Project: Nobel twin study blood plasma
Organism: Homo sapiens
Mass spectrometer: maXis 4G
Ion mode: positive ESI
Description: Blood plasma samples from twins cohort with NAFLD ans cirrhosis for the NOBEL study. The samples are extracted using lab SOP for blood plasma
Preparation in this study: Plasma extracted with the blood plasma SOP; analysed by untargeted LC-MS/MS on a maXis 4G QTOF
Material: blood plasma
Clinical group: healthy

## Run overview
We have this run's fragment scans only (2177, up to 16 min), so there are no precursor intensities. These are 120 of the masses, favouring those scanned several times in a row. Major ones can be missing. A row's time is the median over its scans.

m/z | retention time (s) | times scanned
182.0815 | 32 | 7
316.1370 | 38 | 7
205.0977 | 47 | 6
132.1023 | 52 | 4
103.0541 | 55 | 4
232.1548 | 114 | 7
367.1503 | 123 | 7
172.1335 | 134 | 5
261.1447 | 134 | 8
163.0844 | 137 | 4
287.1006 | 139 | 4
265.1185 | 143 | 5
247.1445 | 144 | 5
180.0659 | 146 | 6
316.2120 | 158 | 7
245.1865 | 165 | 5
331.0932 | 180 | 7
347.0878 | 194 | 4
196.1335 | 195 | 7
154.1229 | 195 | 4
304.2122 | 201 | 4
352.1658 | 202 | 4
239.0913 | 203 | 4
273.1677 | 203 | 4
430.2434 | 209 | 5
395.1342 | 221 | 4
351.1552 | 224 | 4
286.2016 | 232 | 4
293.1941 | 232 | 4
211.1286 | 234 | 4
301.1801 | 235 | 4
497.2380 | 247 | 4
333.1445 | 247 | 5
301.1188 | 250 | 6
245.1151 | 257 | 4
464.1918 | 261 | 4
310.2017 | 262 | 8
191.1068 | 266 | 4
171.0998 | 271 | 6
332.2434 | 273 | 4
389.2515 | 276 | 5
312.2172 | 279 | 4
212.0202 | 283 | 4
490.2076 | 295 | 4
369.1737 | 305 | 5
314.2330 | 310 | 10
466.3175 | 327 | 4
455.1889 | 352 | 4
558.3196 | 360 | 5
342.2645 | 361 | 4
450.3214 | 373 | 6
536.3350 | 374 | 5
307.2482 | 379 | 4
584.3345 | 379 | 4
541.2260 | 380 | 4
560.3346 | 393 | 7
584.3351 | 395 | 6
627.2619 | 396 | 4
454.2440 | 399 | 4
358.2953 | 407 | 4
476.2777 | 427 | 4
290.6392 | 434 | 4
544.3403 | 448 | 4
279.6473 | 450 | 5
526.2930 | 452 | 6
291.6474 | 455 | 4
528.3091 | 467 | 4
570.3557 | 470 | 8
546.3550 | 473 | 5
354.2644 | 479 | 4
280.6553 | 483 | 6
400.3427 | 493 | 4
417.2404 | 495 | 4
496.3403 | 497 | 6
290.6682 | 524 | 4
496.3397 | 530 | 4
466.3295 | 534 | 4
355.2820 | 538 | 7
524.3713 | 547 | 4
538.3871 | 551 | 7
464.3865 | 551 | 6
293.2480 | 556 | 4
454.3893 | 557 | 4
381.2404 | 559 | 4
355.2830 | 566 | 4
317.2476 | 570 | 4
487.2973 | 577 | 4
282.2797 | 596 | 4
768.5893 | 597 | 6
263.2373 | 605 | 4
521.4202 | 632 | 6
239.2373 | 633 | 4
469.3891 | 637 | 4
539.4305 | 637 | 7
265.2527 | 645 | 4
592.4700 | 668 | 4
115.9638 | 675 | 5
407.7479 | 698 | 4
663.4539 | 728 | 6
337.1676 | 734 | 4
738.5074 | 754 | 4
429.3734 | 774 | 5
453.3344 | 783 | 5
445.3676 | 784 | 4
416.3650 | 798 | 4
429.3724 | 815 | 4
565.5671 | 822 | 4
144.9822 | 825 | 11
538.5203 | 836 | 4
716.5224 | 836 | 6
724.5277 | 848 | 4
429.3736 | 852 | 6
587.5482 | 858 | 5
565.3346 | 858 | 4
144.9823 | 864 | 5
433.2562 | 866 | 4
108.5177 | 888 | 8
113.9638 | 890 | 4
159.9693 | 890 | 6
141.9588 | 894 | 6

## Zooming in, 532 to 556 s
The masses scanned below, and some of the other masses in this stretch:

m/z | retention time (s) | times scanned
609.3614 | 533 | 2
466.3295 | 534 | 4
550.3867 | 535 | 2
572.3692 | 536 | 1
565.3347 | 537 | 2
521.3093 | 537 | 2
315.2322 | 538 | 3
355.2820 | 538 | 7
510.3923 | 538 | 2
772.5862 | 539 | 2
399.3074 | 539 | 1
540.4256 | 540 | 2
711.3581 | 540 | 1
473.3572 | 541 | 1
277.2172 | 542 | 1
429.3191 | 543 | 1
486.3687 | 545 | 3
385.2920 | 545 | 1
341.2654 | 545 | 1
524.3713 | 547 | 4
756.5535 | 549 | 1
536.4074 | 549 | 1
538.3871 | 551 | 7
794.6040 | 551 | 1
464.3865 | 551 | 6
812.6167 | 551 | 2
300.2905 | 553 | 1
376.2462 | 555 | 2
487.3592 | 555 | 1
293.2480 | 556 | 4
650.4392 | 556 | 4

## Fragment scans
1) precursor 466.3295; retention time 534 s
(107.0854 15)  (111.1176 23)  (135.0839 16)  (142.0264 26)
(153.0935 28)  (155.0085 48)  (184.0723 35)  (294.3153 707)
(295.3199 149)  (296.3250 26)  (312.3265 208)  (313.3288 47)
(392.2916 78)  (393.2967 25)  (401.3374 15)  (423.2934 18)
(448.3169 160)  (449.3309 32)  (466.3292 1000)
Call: Ion C23H49NO6P+, likely [M+H]+ of C23H48NO6P; structure open. Estimated probability 0.95.
Structure candidates for C23H48NO6P [M+H]+, most likely first: 9% CCCCCCCCC=CCCCCCCCCNCCOP(=O)(O)OCC(O)CO (in silico); 91% not listed
Peak formulas, by exact mass: 294.3153 C20H40N+; 312.3265 C20H42NO+; 392.2916 C20H43NO4P+ (C3H6O2 lost); 466.3292 C23H49NO6P+ precursor

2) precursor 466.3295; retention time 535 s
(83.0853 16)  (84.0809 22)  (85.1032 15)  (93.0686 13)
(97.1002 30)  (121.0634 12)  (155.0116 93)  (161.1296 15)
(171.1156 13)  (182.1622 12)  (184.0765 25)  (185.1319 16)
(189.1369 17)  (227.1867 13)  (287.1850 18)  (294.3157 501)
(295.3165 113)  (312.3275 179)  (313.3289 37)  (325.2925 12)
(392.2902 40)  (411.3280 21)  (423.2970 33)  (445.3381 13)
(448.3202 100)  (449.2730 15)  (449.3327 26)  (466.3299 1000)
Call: Ion C23H49NO6P+, likely [M+H]+ of C23H48NO6P; structure open. Estimated probability 0.94.
Structure candidates for C23H48NO6P [M+H]+, most likely first: 9% CCCCCCCCC=CCCCCCCCCNCCOP(=O)(O)OCC(O)CO (in silico); 91% not listed
Peak formulas, by exact mass: 84.0809 C5H10N+; 97.1002 C7H13+; 294.3157 C20H40N+; 448.3202 C23H47NO5P+ (H2O lost); 466.3299 C23H49NO6P+ precursor

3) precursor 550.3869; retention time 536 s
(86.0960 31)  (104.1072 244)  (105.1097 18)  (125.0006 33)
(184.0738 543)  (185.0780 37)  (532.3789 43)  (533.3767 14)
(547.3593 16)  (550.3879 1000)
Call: Lipid: LPC 20:1 (C28H56NO7P, [M+H]+). The chain is known only by its carbons and double bonds.
Peak formulas, by exact mass: 86.0960 C5H12N+; 104.1072 C5H14NO+; 125.0006 C2H6O4P+; 184.0738 C5H15NO4P+; 550.3879 C28H57NO7P+ precursor

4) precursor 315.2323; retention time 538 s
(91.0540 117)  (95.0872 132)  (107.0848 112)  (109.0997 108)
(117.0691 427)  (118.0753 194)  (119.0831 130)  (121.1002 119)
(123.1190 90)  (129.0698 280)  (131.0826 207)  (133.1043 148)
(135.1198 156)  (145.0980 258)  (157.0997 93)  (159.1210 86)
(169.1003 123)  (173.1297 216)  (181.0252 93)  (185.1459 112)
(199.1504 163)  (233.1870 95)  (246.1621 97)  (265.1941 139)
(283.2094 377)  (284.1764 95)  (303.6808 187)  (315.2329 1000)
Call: Composition C21H31O2+; not identified further. Some main peaks are unassigned, so the spectrum may be mixed.

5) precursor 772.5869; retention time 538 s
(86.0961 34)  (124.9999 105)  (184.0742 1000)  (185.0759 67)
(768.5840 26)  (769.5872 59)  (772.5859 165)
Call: The ion is best explained as C43H83NO8P+.
Peak formulas, by exact mass: 124.9999 C2H6O4P+; 184.0742 C5H15NO4P+; 772.5859 C43H83NO8P+ precursor

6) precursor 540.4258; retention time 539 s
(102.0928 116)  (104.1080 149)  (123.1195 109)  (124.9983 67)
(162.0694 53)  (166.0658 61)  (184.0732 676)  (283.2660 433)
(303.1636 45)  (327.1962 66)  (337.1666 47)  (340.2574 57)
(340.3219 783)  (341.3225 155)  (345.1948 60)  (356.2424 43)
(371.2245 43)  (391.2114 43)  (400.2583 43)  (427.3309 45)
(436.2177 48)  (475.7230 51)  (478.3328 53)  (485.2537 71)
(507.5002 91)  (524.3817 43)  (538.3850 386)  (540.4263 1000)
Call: Small ions: 166.0658 C12H8N+. No confident formula. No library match.

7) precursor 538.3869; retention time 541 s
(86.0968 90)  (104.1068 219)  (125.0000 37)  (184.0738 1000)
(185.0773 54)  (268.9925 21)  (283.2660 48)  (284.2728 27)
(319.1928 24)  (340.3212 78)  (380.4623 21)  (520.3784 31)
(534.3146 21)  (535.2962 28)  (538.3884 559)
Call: LPC 19:0, C27H56NO7P, [M+H]+; lysophosphatidylcholine by its class-specific fragments.
Peak formulas, by exact mass: 86.0968 C5H12N+; 104.1068 C5H14NO+; 184.0738 C5H15NO4P+; 340.3212 C21H42NO2+; 538.3884 C27H57NO7P+ precursor

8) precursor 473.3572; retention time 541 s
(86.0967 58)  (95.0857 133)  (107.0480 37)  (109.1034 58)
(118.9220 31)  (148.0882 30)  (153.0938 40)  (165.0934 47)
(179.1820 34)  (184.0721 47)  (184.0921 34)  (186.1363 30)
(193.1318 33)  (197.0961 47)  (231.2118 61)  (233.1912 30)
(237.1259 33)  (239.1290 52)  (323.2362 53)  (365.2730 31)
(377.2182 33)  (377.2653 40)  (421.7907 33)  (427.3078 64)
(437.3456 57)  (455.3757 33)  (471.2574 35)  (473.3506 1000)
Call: Small ions: 95.0857 C7H11+, 86.0967 C5H12N+. No confident formula. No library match.

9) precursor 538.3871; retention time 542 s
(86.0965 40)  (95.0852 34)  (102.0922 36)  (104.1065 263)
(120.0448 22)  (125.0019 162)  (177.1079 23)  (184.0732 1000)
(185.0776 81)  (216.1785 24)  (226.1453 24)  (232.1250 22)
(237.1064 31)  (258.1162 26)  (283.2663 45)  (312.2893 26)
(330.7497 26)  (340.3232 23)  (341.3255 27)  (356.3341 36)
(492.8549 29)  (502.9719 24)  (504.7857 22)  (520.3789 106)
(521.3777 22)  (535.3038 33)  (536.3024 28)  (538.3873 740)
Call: Lipid: LPC 19:0 (C27H56NO7P, [M+H]+).
Peak formulas, by exact mass: 86.0965 C5H12N+; 104.1065 C5H14NO+; 184.0732 C5H15NO4P+; 538.3873 C27H57NO7P+ precursor

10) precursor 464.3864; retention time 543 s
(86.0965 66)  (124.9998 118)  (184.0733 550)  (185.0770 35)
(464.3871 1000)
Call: Composition C25H55NO4P+; not identified further. Estimated probability 0.92.
Peak formulas, by exact mass: 86.0965 C5H12N+; 124.9998 C2H6O4P+; 184.0733 C5H15NO4P+; 464.3871 C25H55NO4P+ precursor

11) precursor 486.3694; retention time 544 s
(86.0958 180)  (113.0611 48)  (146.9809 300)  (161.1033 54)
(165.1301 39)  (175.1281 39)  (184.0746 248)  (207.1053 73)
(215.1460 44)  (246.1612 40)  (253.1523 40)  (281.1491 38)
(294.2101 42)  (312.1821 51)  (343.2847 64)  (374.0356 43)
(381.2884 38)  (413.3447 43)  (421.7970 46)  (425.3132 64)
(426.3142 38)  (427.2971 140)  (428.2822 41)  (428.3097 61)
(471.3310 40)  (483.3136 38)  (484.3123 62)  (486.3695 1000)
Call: Ion formula probably C25H54NNaO4P+. Another ion of the same compound would help confirm this.

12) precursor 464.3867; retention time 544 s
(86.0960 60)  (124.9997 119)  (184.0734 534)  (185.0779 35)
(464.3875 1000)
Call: Composition C25H55NO4P+; not identified further. Estimated probability 0.92.
Peak formulas, by exact mass: 86.0960 C5H12N+; 124.9997 C2H6O4P+; 184.0734 C5H15NO4P+; 464.3875 C25H55NO4P+ precursor

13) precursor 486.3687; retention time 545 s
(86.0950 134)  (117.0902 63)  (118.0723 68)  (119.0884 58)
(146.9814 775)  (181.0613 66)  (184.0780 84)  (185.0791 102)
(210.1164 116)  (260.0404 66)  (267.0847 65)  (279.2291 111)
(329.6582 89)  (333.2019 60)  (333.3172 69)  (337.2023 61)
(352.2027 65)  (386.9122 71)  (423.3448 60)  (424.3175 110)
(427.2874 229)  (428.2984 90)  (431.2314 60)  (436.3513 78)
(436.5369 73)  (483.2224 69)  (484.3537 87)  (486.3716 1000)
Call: Ranked ion formulas (unconfirmed): C25H54NNaO4P+ 0.19. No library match.

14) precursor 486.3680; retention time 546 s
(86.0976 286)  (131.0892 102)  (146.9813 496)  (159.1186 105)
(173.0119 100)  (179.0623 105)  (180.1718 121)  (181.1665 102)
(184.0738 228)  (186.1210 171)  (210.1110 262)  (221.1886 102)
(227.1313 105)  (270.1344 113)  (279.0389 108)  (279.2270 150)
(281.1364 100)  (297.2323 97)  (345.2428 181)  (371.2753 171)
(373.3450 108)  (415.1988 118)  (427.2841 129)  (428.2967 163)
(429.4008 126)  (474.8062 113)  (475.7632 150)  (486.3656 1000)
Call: Ion formula probably C25H54NNaO4P+. Another ion of the same compound would help confirm this.

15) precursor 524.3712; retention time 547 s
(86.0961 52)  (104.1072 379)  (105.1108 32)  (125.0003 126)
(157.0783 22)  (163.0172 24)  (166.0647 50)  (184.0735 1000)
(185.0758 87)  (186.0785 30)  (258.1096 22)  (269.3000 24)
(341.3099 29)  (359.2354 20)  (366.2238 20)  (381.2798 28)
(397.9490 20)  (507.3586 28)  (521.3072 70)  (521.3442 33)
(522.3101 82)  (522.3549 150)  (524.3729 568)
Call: [M+H]+ of LPC 18:0, C26H54NO7P (rule-based lipid annotation). Branching and the place of the chain on the backbone are not determined.
Peak formulas, by exact mass: 86.0961 C5H12N+; 104.1072 C5H14NO+; 125.0003 C2H6O4P+; 166.0647 C12H8N+; 184.0735 C5H15NO4P+; 524.3729 C26H55NO7P+ precursor

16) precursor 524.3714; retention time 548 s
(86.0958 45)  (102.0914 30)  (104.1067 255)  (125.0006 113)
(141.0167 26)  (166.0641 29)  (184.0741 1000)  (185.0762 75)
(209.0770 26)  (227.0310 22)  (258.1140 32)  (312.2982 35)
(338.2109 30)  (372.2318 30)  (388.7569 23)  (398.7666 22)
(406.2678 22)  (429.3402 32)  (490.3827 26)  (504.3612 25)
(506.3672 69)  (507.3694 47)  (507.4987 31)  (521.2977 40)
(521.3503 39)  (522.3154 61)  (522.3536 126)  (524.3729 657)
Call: LPC 18:0, C26H54NO7P, [M+H]+; lysophosphatidylcholine by its class-specific fragments. The spectrum gives chain length, not branching or attachment site.
Peak formulas, by exact mass: 86.0958 C5H12N+; 104.1067 C5H14NO+; 125.0006 C2H6O4P+; 184.0741 C5H15NO4P+; 524.3729 C26H55NO7P+ precursor

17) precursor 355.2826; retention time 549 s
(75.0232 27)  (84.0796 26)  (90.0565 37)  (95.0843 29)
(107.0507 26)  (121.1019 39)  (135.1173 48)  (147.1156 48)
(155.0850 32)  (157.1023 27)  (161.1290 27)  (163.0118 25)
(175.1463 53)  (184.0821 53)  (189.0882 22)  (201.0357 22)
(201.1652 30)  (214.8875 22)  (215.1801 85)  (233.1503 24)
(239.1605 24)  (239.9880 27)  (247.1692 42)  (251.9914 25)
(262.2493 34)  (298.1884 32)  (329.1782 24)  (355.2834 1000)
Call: Small ions: 155.0850 C12H11+, 135.1173 C10H15+. No confident formula. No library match.

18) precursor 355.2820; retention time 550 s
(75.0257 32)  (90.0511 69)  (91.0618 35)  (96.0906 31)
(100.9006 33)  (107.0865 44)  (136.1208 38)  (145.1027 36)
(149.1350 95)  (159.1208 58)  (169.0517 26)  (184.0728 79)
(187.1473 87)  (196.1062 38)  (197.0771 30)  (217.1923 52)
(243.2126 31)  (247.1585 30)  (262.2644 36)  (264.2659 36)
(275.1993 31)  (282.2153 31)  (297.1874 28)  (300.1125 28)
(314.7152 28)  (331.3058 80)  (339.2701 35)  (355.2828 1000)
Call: No confident formula. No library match.

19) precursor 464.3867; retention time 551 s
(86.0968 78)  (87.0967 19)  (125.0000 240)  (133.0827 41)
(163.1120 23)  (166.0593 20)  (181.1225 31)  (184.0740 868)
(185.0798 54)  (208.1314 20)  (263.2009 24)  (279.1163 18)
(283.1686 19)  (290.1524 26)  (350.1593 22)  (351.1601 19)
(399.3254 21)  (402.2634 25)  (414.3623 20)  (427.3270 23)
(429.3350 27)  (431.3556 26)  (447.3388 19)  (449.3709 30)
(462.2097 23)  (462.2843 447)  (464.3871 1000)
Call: Ion formula probably C25H55NO4P+. Estimated probability 0.57.
Peak formulas, by exact mass: 86.0968 C5H12N+; 125.0000 C2H6O4P+; 184.0740 C5H15NO4P+; 464.3871 C25H55NO4P+ precursor

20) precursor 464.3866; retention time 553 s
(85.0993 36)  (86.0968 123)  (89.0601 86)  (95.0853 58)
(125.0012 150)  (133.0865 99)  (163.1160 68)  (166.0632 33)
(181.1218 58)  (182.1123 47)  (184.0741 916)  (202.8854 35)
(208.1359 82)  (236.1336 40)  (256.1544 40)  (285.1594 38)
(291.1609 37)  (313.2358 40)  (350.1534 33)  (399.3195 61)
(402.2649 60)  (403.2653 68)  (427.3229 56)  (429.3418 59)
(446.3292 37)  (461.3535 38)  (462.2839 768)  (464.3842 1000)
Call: Ion formula probably C25H55NO4P+. Estimated probability 0.55.
Peak formulas, by exact mass: 86.0968 C5H12N+; 95.0853 C7H11+; 184.0741 C5H15NO4P+; 464.3842 C25H55NO4P+ precursor

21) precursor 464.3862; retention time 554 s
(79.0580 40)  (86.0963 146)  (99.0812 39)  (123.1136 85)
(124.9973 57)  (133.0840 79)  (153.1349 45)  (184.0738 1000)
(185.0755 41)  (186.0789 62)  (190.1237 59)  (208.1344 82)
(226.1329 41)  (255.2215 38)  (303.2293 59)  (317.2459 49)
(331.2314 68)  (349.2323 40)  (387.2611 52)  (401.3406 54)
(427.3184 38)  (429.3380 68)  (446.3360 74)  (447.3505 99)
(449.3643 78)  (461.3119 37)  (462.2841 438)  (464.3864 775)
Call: Ion formula probably C25H55NO4P+. Estimated probability 0.53.
Peak formulas, by exact mass: 86.0963 C5H12N+; 184.0738 C5H15NO4P+; 464.3864 C25H55NO4P+ precursor

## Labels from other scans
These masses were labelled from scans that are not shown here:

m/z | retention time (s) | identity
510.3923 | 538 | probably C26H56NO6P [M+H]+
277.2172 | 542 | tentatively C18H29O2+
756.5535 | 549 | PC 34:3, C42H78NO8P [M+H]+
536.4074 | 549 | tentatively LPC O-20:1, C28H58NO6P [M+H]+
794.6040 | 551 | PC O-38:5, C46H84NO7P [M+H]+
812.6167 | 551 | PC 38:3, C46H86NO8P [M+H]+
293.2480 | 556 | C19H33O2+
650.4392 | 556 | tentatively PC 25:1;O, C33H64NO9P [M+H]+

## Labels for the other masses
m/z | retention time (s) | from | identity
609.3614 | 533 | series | probably an ethoxylated polymer, in a series with steps of C2H4O
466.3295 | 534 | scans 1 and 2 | probably C23H48NO6P [M+H]+
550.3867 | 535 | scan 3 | LPC 20:1, C28H56NO7P [M+H]+
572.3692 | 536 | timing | probably [M+Na]+ of the molecule that gives 550.3867 (LPC 20:1)
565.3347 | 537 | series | probably an ethoxylated polymer, in a series with steps of C2H4O
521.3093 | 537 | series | probably an ethoxylated polymer, in a series with steps of C2H4O
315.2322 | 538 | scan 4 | probably C21H31O2+ (the spectrum may be mixed)
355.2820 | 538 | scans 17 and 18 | unlabelled
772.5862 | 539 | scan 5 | C43H83NO8P+
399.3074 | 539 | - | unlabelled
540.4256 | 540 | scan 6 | unlabelled
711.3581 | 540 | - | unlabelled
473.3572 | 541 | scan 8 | unlabelled
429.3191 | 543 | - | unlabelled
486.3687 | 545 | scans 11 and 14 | tentatively C25H54NNaO4P+
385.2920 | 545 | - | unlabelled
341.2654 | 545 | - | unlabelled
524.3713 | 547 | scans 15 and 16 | LPC 18:0, C26H54NO7P [M+H]+
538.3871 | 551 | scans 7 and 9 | LPC 19:0, C27H56NO7P [M+H]+
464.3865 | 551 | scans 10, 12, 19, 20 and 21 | C25H55NO4P+
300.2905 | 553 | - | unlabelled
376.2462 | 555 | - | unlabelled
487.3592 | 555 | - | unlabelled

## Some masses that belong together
- At 535 s, 2 masses probably come from one molecule, LPC 20:1 (C28H56NO7P): 550.3867 [M+H]+ and 572.3692 [M+Na]+.